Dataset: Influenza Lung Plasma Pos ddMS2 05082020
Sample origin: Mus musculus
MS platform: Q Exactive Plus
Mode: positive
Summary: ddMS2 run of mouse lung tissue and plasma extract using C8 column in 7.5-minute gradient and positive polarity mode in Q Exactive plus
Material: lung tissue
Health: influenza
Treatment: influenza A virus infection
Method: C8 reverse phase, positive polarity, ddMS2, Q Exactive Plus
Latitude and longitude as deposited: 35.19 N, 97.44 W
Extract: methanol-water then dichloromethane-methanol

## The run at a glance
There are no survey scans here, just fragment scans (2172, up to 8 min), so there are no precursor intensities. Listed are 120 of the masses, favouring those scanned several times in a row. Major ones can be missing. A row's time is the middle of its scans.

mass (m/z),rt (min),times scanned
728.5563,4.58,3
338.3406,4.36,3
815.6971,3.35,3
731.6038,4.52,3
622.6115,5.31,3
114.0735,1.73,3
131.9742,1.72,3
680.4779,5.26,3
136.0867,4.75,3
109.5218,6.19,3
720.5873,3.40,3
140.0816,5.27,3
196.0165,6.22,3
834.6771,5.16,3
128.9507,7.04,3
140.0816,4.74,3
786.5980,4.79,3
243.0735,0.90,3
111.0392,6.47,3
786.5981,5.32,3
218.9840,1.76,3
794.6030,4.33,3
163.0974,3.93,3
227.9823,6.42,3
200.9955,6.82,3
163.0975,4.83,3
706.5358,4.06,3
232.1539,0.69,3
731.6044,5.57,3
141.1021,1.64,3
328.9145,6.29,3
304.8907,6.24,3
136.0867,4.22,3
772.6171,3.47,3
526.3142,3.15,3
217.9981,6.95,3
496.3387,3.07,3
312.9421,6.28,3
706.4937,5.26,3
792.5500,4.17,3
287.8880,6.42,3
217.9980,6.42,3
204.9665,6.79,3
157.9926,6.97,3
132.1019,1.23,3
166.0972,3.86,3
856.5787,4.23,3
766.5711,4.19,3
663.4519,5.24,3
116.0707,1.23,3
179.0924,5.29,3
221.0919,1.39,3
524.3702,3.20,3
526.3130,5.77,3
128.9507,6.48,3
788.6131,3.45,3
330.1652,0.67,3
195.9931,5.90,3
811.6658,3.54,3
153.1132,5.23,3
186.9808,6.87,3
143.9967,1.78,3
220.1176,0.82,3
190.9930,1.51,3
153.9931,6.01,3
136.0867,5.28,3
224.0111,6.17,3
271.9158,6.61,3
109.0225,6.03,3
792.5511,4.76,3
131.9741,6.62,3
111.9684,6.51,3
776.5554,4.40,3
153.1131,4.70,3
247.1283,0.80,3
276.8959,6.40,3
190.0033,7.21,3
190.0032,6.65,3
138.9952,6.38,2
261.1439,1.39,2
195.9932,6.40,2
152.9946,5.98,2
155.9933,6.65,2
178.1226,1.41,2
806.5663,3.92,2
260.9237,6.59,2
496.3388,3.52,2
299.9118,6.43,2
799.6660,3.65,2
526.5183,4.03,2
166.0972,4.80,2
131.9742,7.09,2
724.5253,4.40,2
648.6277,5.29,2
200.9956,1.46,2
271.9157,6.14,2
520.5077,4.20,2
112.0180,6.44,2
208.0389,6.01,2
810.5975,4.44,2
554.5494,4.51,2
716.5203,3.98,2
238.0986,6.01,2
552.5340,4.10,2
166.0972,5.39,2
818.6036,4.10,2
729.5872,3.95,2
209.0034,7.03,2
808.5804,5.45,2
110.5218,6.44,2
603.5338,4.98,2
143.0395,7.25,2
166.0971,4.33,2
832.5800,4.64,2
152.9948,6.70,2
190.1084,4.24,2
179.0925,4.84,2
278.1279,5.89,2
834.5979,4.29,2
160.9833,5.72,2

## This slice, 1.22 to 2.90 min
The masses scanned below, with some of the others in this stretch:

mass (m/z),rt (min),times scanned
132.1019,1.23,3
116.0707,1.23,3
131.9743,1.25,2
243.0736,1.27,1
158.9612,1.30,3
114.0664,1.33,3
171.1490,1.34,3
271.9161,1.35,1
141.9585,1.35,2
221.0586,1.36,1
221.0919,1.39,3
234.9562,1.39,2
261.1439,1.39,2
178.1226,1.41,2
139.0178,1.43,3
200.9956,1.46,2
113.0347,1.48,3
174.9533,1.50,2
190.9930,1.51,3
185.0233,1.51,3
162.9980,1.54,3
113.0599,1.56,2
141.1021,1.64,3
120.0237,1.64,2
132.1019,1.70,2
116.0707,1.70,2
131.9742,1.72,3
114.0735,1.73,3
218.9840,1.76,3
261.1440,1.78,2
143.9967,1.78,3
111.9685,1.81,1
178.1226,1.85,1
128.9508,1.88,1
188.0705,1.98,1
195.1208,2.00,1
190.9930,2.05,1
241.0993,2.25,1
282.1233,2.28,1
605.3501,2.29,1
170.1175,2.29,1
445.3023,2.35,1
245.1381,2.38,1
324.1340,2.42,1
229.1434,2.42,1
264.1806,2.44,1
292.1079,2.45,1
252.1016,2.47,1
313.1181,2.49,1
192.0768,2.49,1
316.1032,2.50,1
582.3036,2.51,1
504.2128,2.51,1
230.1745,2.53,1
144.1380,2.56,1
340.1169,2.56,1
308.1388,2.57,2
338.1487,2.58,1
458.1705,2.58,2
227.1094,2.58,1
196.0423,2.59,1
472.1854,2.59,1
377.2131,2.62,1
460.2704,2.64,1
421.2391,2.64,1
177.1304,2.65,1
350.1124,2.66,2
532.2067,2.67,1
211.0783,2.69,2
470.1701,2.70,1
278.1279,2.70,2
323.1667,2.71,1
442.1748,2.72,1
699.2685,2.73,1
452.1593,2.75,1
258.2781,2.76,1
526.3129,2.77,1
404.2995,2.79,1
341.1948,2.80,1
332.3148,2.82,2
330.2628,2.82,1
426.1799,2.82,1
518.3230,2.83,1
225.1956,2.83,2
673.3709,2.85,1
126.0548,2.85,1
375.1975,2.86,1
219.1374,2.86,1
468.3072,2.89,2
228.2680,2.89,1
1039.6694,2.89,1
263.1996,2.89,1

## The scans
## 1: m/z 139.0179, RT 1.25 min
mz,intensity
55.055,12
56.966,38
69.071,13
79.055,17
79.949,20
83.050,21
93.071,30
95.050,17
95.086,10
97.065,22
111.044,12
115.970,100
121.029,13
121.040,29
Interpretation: Low-mass fragments fit 55.055 C4H7+.

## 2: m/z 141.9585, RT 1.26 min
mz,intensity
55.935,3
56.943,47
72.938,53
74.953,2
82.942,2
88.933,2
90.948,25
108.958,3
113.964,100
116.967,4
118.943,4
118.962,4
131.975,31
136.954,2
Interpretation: Likely inorganic or metal-containing ion. (p = 0.80)

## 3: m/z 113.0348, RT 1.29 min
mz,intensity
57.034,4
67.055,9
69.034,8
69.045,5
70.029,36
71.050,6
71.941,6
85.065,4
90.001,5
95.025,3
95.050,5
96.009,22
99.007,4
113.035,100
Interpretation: [M+H]+ of C4H4N2O2; best candidate, uncertain: Uracil, O=c1cc[nH]c(=O)[nH]1. (p = 0.54). Class: Diazines.
Possible structures for C4H4N2O2 [M+H]+ (probability):
Uracil, O=c1cc[nH]c(=O)[nH]1: 54%
not listed: 46%
Fragment ions:
57.034 C3H5O+ loss of CN2O
69.045 C3H5N2+ loss of CO2
70.029 C3H4NO+ loss of HNCO
95.025 C4H3N2O+ loss of H2O
96.009 C4H2NO2+ loss of NH3
113.035 precursor

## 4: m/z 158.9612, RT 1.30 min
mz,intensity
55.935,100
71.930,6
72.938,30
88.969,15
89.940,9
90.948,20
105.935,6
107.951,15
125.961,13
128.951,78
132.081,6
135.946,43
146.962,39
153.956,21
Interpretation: Likely inorganic or metal-containing ion. (p = 0.80)

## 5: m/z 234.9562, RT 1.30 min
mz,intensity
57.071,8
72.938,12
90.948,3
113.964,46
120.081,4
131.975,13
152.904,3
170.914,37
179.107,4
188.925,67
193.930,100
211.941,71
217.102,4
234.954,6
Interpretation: Likely inorganic or metal-containing ion. (p = 0.80)

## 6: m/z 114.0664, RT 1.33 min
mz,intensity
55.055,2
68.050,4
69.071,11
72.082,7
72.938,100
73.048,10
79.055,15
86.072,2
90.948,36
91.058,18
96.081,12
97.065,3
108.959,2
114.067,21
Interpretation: Ion formula C4H8N3O+; adduct and structure open. A better scan would help confirm this.

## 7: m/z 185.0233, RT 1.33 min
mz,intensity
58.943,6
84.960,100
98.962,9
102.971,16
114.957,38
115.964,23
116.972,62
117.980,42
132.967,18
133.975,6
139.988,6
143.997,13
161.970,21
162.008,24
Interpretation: Likely inorganic or metal-containing ion. (p = 0.80)

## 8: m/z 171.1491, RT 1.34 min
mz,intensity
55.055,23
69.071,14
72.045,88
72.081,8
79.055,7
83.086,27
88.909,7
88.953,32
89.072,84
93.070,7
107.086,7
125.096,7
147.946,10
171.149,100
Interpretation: Likely formula C9H18N2O ([M+H]+, ion C9H19N2O+). (p = 0.89).
Possible structures for C9H18N2O [M+H]+ (probability):
3-Cyclohexyl-1,1-dimethylurea, CN(C)C(=O)NC1CCCCC1: 39%
not listed: 61%
Fragment ions:
55.055 C4H7+ loss of C5H12N2O
69.071 C5H9+ loss of C4H10N2O
72.045 C3H6NO+ loss of C6H13N
72.081 C4H10N+ loss of C5H9NO
79.055 C6H7+
83.086 C6H11+ loss of C3H8N2O
89.072 C3H9N2O+ loss of C6H10
93.070 C7H9+
107.086 C8H11+
125.096 C8H13O+ loss of CH6N2
171.149 precursor

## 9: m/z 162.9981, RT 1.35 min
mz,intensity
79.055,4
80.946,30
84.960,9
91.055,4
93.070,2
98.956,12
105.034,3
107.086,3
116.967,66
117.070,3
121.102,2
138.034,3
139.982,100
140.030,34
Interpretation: Likely inorganic or metal-containing ion. A better scan would help confirm this. (p = 0.78)

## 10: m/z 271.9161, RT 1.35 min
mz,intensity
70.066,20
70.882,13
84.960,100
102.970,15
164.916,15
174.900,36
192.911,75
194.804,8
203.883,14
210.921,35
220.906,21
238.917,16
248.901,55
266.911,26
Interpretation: Likely inorganic or metal-containing ion. (p = 0.80)

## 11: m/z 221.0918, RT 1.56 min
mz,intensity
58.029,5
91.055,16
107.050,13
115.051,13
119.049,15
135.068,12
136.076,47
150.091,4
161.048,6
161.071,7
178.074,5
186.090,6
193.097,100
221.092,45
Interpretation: Tentative composition C11H13N2O3+. (p = 0.71).
Fragment ions:
58.029 C2H4NO+ loss of C9H9NO2
91.055 C7H7+ loss of C4H6N2O3
107.050 C7H7O+ loss of C4H6N2O2
115.051 C4H7N2O2+ loss of C7H6O
119.049 C8H7O+ loss of C3H6N2O2
135.068 C8H9NO+•
136.076 C8H10NO+ loss of C3H3NO2
161.071 C9H9N2O+ loss of C2H4O2
193.097 C10H13N2O2+ loss of CO
221.092 precursor

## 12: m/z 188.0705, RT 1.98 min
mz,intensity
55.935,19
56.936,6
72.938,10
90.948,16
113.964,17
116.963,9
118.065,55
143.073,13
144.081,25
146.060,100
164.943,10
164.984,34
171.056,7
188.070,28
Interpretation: Ion formula C11H10NO2+; adduct and structure open. (p = 1.00).
Fragment ions:
118.065 C8H8N+ loss of C3H2O2
143.073 C10H9N+•
144.081 C10H10N+ loss of CO2
146.060 C9H8NO+ loss of C2H2O
188.070 precursor

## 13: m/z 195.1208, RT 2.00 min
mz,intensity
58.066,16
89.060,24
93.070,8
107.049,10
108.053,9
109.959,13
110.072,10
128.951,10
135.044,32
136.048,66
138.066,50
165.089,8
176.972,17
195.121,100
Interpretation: Neutral losses: C3H9N to 136.048. Low-mass fragments fit 93.070 C7H9+, 58.066 C3H8N+.

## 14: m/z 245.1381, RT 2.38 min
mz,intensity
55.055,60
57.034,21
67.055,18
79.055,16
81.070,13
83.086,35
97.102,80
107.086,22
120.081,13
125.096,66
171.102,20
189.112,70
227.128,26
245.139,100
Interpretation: Formula only (level 4): C12H20O5, [M+H]+.
Fragment ions:
55.055 C4H7+ loss of C8H14O5
57.034 C3H5O+ loss of C9H16O4
67.055 C5H7+ loss of C7H14O5
79.055 C6H7+ loss of C6H14O5
81.070 C6H9+ loss of C6H12O5
83.086 C6H11+ loss of C6H10O5
97.102 C7H13+ loss of C5H8O5
107.086 C8H11+ loss of C4H10O5
125.096 C8H13O+ loss of C4H8O4
171.102 C9H15O3+ loss of C3H6O2
189.112 C9H17O4+ loss of C3H4O
227.128 C12H19O4+ loss of H2O
245.139 precursor

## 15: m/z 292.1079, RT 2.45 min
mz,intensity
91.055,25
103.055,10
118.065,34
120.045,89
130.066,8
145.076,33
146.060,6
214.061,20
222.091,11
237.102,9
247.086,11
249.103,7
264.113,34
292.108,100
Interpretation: Ion formula C17H14N3O2+; adduct and structure open. (p = 0.98).
Fragment ions:
91.055 C7H7+
103.055 C8H7+ loss of C9H7N3O2
118.065 C8H8N+ loss of C9H6N2O2
120.045 C7H6NO+ loss of C10H8N2O
130.066 C9H8N+ loss of C8H6N2O2
145.076 C9H9N2+ loss of C8H5NO2
146.060 C9H8NO+ loss of C8H6N2O
214.061 C11H8N3O2+ loss of C6H6
222.091 C15H12NO+ loss of C2H2N2O
249.103 C16H13N2O+ loss of HNCO
264.113 C16H14N3O+ loss of CO
292.108 precursor

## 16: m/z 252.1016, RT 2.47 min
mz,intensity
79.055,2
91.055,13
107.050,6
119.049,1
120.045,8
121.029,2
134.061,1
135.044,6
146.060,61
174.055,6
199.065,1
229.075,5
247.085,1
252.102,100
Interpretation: Ion formula C16H14NO2+; adduct and structure open. (p = 0.99).
Fragment ions:
91.055 C7H7+ loss of C9H7NO2
107.050 C7H7O+ loss of C9H7NO
120.045 C7H6NO+ loss of C9H8O
135.044 C8H7O2+ loss of C8H7N
146.060 C9H8NO+ loss of C7H6O
174.055 C10H8NO2+ loss of C6H6
252.102 precursor

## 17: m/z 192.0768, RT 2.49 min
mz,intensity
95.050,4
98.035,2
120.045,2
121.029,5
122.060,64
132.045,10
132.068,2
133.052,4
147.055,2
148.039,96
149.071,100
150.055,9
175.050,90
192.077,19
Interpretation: Tentative composition C9H10N3O2+. (p = 0.77).
Possible structures for C9H9N3O2 [M+H]+ (probability):
4-amino-5-(4-hydroxyphenyl)-1,5-dihydroimidazol-2-one, NC1=NC(=O)NC1c1ccc(O)cc1: 39%
not listed: 61%
Fragment ions:
95.050 C6H7O+ loss of C3H3N3O
121.029 C7H5O2+ loss of C2H5N3
122.060 C7H8NO+ loss of C2H2N2O
132.045 C8H6NO+ loss of CH4N2O
148.039 C8H6NO2+ loss of CH4N2
149.071 C8H9N2O+ loss of HNCO
150.055 C8H8NO2+ loss of CH2N2
175.050 C9H7N2O2+ loss of NH3
192.077 precursor

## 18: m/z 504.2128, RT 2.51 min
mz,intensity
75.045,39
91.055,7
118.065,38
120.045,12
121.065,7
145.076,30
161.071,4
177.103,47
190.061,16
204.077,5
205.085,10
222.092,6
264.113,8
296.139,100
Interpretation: Low-mass fragments fit 145.076 C9H9N2+, 121.065 C8H9O+, 118.065 C8H8N+, 91.055 C7H7+, 75.045 C3H7O2+.

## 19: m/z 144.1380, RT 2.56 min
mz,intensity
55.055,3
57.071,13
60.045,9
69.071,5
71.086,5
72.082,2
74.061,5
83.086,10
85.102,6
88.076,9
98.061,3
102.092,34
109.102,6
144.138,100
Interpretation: Ion formula C8H18NO+; adduct and structure open. (p = 1.00).
Fragment ions:
55.055 C4H7+ loss of C4H11NO
57.071 C4H9+ loss of C4H9NO
60.045 C2H6NO+ loss of C6H12
69.071 C5H9+ loss of C3H9NO
71.086 C5H11+ loss of C3H7NO
72.082 C4H10N+ loss of C4H8O
74.061 C3H8NO+ loss of C5H10
83.086 C6H11+ loss of C2H7NO
85.102 C6H13+ loss of C2H5NO
88.076 C4H10NO+ loss of C4H8
102.092 C5H12NO+ loss of C3H6
109.102 C8H13+ loss of H2O + NH3
144.138 precursor

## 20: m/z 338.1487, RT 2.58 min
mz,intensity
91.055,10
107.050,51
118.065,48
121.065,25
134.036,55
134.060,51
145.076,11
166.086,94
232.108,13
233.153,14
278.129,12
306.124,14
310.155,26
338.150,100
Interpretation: Formula C19H19N3O3 ([M+H]+), rings plus double bonds: 12. No structure assigned.
Fragment ions:
91.055 C7H7+
107.050 C7H7O+
118.065 C8H8N+
121.065 C8H9O+
134.060 C8H8NO+
145.076 C9H9N2+ loss of C10H11NO3
166.086 C9H12NO2+ loss of C10H8N2O
232.108 C12H14N3O2+ loss of C7H6O
306.124 C18H16N3O2+ loss of CH4O
338.150 precursor

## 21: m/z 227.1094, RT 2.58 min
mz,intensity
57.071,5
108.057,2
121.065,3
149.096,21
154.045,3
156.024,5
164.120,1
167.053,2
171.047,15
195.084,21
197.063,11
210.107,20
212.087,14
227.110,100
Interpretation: Likely formula C12H18O2S ([M+H]+, ion C12H19O2S+). (p = 0.94). Class: Benzene and substituted derivatives.
Fragment ions:
57.071 C4H9+ loss of C8H10O2S
121.065 C8H9O+ loss of C4H10OS
149.096 C10H13O+ loss of C2H6OS
154.045 C8H10OS+•
156.024 C7H8O2S+•
167.053 C9H11OS+ loss of C3H8O
171.047 C8H11O2S+ loss of C4H8
195.084 C11H15OS+ loss of CH4O
197.063 C10H13O2S+ loss of C2H6
210.107 C12H18OS+•
212.087 C11H16O2S+•
227.110 precursor

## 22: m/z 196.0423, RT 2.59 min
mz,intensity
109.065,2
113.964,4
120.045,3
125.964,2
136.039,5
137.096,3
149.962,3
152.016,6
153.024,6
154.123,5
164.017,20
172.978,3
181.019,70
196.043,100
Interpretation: Likely formula C9H9NO2S ([M+H]+, ion C9H10NO2S+). (p = 0.81).
Fragment ions:
120.045 C7H6NO+ loss of C2H4OS
136.039 C7H6NO2+ loss of C2H4S
152.016 C7H6NOS+ loss of C2H4O
164.017 C8H6NOS+ loss of CH4O
181.019 C8H7NO2S+•
196.043 precursor

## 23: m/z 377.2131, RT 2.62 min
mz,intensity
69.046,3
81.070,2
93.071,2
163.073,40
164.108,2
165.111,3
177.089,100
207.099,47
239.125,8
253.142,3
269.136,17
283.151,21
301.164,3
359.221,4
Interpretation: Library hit: COCN(CO)c1nc(N(COC)COC)nc(N(COC)COC)n1; C14H28N6O6; [M+H]+.
Fragment ions:
81.070 C6H9+
93.071 C7H9+
239.125 C8H19N2O6+ loss of C6H10N4
283.151 C11H19N6O3+

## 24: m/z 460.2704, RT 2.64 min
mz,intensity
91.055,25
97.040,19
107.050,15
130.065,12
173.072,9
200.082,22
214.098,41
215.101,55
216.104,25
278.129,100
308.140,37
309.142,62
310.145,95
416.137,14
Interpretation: Low-mass fragments fit 130.065 C9H8N+, 107.050 C7H7O+, 97.040 C4H5N2O+, 91.055 C7H7+. Commonly read as 91.055 (benzyl or tropylium), though other structures fit.

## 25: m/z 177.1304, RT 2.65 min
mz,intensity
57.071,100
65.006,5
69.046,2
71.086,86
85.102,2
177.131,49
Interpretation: Likely formula C9H20OS ([M+H]+, ion C9H21OS+). (p = 0.93).
Fragment ions:
57.071 C4H9+ loss of C5H12OS
65.006 CH5OS+ loss of C8H16
71.086 C5H11+ loss of C4H10OS
177.131 precursor

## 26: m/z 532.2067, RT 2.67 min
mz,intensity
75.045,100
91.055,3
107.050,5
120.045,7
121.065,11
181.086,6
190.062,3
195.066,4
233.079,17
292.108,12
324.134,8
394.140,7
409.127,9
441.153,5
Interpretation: Tentative formulas, best first: C29H30N3O7+, score 0.18. Low-mass fragments fit 121.065 C8H9O+, 107.050 C7H7O+, 75.045 C3H7O2+.

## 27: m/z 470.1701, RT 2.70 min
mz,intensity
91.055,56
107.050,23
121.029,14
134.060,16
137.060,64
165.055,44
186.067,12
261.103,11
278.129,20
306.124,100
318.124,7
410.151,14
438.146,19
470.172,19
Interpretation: Ion formula C27H24N3O5+; adduct and structure open. (p = 0.95).
Possible structures for C27H23N3O5 [M+H]+ (probability):
COC(c1ccc(O)cc1)C1(O)N=C2C(Cc3ccccc3)=NC(c3ccc(O)cc3)=CN2C1=O (in silico): 15%
COOC1(Cc2ccc(O)cc2)N=C2C(Cc3ccccc3)=NC(c3ccc(O)cc3)=CN2C1=O: 3%
not listed: 82%
Fragment ions:
91.055 C7H7+
107.050 C7H7O+
121.029 C7H5O2+
134.060 C8H8NO+
137.060 C8H9O2+
165.055 C9H9O3+
186.067 C10H8N3O+
261.103 C17H13N2O+
278.129 C17H16N3O+ loss of C10H8O4
306.124 C18H16N3O2+ loss of C9H8O3
318.124 C19H16N3O2+ loss of C8H8O3
410.151 C25H20N3O3+ loss of C2H4O2
438.146 C26H20N3O4+ loss of CH4O
470.172 precursor

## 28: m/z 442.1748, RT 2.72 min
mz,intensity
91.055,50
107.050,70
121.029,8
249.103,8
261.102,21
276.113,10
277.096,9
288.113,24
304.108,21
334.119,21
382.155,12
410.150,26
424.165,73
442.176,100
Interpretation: Ion formula C26H24N3O4+; adduct and structure open. (p = 0.92).
Fragment ions:
91.055 C7H7+
107.050 C7H7O+
121.029 C7H5O2+
249.103 C16H13N2O+ loss of C10H11NO3
261.102 C17H13N2O+ loss of C9H11NO3
276.113 C17H14N3O+ loss of C9H10O3
288.113 C18H14N3O+ loss of C8H10O3
334.119 C19H16N3O3+ loss of C7H8O
382.155 C24H20N3O2+ loss of C2H4O2
410.150 C25H20N3O3+ loss of CH4O
424.165 C26H22N3O3+ loss of H2O
442.176 precursor

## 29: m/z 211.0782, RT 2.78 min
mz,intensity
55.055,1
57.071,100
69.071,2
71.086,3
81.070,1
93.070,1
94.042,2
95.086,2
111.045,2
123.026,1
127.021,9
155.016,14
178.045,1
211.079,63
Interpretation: Ion formula C11H15O2S+; adduct and structure open. (p = 0.99).
Fragment ions:
57.071 C4H9+ loss of C7H6O2S
127.021 C6H7OS+ loss of C5H8O
155.016 C7H7O2S+ loss of C4H8
211.079 precursor

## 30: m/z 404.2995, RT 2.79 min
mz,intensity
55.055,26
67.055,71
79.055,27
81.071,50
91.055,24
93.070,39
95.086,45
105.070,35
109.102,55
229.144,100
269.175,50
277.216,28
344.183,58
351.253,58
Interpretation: Likely formula C21H38O6 ([M+NH4]+, ion C21H42NO6+). (p = 0.97).
Fragment ions:
55.055 C4H7+
67.055 C5H7+
79.055 C6H7+
81.071 C6H9+
91.055 C7H7+
93.070 C7H9+
95.086 C7H11+
105.070 C8H9+
109.102 C8H13+
229.144 C12H21O4+ loss of C9H21NO2
277.216 C18H29O2+

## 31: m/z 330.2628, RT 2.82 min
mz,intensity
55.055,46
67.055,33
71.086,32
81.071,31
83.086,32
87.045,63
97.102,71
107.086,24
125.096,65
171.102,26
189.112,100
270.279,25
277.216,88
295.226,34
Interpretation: Ion formula C18H36NO4+; adduct and structure open. (p = 1.00). Class: Fatty Acyls.
Fragment ions:
55.055 C4H7+
67.055 C5H7+
71.086 C5H11+
81.071 C6H9+
83.086 C6H11+
87.045 C4H7O2+
97.102 C7H13+
107.086 C8H11+
125.096 C8H13O+
171.102 C9H15O3+ loss of C9H21NO
189.112 C9H17O4+ loss of C9H19N
277.216 C18H29O2+ loss of 2 H2O + NH3

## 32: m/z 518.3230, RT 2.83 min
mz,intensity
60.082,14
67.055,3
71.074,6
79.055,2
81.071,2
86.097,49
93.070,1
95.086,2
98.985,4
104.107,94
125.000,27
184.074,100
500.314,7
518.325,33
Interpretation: Ion formula C24H50NNaO7P+; adduct and structure open. (p = 0.93). Class: Glycerophospholipids. Another ion of the same compound would help confirm this.
Fragment ions:
60.082 C3H10N+
86.097 C5H12N+
104.107 C5H14NO+
500.314 C24H48NNaO6P+ loss of H2O
518.325 precursor

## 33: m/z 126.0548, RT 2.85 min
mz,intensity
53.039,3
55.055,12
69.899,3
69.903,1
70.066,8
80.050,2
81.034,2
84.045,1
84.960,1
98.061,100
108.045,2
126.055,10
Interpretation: Ion formula C6H8NO2+; adduct and structure open. (p = 0.99).
Fragment ions:
55.055 C4H7+ loss of C2HNO2
70.066 C4H8N+ loss of C2O2
98.061 C5H8NO+ loss of CO
126.055 precursor

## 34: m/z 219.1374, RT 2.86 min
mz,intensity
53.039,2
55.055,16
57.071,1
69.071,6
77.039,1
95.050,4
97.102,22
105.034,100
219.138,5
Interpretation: Ion formula C14H19O2+; adduct and structure open. (p = 0.99).
Fragment ions:
55.055 C4H7+ loss of C10H12O2
69.071 C5H9+ loss of C9H10O2
95.050 C6H7O+ loss of C8H12O
97.102 C7H13+ loss of C7H6O2
105.034 C7H5O+ loss of C7H14O
219.138 precursor

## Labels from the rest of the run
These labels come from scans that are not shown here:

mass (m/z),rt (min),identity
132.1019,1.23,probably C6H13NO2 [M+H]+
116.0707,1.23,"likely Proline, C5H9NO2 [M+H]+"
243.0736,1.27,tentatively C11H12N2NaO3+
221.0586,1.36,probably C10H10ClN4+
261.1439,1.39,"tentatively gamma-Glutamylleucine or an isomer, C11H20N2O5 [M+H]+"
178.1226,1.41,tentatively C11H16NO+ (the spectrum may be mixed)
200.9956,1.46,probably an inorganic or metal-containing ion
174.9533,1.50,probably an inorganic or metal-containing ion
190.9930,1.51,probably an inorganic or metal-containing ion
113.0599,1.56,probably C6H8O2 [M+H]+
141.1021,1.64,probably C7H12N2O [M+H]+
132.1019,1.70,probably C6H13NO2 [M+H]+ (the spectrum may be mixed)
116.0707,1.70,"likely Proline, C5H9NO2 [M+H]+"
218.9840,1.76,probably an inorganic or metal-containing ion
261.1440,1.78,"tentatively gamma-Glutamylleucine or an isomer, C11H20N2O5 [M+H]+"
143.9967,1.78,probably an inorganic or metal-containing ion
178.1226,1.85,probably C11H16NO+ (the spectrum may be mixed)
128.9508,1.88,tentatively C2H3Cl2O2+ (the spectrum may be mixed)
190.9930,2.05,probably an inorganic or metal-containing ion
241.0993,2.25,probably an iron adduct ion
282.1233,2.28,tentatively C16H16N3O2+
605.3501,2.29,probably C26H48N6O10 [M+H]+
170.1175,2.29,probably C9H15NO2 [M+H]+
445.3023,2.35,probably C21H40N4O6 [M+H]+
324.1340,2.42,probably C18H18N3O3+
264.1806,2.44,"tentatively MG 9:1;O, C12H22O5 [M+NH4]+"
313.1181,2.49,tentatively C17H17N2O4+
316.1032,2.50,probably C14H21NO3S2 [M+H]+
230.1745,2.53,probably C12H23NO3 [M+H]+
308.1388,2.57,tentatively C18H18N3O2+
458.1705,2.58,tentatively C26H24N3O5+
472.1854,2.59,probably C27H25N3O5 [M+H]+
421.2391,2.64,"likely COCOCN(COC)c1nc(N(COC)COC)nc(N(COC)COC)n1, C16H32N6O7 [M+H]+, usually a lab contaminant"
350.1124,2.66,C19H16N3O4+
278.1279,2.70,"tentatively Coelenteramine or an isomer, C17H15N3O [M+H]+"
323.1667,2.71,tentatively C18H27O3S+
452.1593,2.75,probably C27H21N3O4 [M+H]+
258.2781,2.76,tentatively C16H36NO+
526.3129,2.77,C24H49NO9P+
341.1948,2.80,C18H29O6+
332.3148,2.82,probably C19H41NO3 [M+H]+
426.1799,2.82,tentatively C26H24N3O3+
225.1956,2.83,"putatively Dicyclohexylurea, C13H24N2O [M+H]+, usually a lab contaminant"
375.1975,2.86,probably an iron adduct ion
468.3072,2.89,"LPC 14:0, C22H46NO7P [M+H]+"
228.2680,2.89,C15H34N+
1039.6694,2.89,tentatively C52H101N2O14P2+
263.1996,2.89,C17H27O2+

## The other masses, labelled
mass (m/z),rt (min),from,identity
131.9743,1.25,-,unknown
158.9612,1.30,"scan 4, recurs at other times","probably an inorganic or metal-containing ion (perhaps background, or a peak's tail)"
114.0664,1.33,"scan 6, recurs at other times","probably C4H8N3O+ (perhaps background, or a peak's tail)"
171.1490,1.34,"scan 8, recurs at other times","probably C9H18N2O [M+H]+ (perhaps background, or a peak's tail)"
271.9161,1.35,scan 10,probably an inorganic or metal-containing ion
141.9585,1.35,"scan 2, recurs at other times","probably an inorganic or metal-containing ion (perhaps background, or a peak's tail)"
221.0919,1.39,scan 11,tentatively C11H13N2O3+
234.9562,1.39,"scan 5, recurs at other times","probably an inorganic or metal-containing ion (perhaps background, or a peak's tail)"
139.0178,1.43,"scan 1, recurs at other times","unknown (perhaps background, or a peak's tail)"
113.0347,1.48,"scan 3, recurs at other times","tentatively Uracil, C4H4N2O2 [M+H]+ (perhaps background, or a peak's tail)"
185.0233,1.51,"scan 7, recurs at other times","probably an inorganic or metal-containing ion (perhaps background, or a peak's tail)"
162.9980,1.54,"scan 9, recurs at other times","probably an inorganic or metal-containing ion (perhaps background, or a peak's tail)"
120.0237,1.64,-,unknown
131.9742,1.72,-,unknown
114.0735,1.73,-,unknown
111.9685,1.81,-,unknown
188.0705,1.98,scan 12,C11H10NO2+
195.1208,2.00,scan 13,unknown
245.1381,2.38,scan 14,probably C12H20O5 [M+H]+
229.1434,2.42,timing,probably [M+H-H2O]+ of the molecule that gives 264.1806 (tentatively MG 9:1;O)
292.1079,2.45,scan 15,C17H14N3O2+
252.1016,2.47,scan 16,C16H14NO2+
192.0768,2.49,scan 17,tentatively C9H10N3O2+
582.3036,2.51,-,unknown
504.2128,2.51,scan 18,unknown
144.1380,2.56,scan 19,C8H18NO+
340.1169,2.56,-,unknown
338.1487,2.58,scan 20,probably C19H19N3O3 [M+H]+
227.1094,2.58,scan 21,probably C12H18O2S [M+H]+
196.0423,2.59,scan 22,probably C9H9NO2S [M+H]+
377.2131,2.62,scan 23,"putatively COCN(CO)c1nc(N(COC)COC)nc(N(COC)COC)n1, C14H28N6O6 [M+H]+, usually a lab contaminant"
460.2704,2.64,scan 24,unknown
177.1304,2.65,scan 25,probably C9H20OS [M+H]+
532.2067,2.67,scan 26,unknown
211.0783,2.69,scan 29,C11H15O2S+
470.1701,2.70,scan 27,C27H24N3O5+
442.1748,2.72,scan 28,C26H24N3O4+
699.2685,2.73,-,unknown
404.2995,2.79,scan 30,probably C21H38O6 [M+NH4]+
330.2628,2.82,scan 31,C18H36NO4+
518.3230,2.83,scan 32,probably C24H50NNaO7P+
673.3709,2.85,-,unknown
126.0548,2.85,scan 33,C6H8NO2+
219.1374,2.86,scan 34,C14H19O2+

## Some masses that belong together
- At 2.44 min, 2 masses probably come from one molecule, tentatively MG 9:1;O (C12H22O5): 264.1806 [M+NH4]+ and 229.1434 [M+H-H2O]+.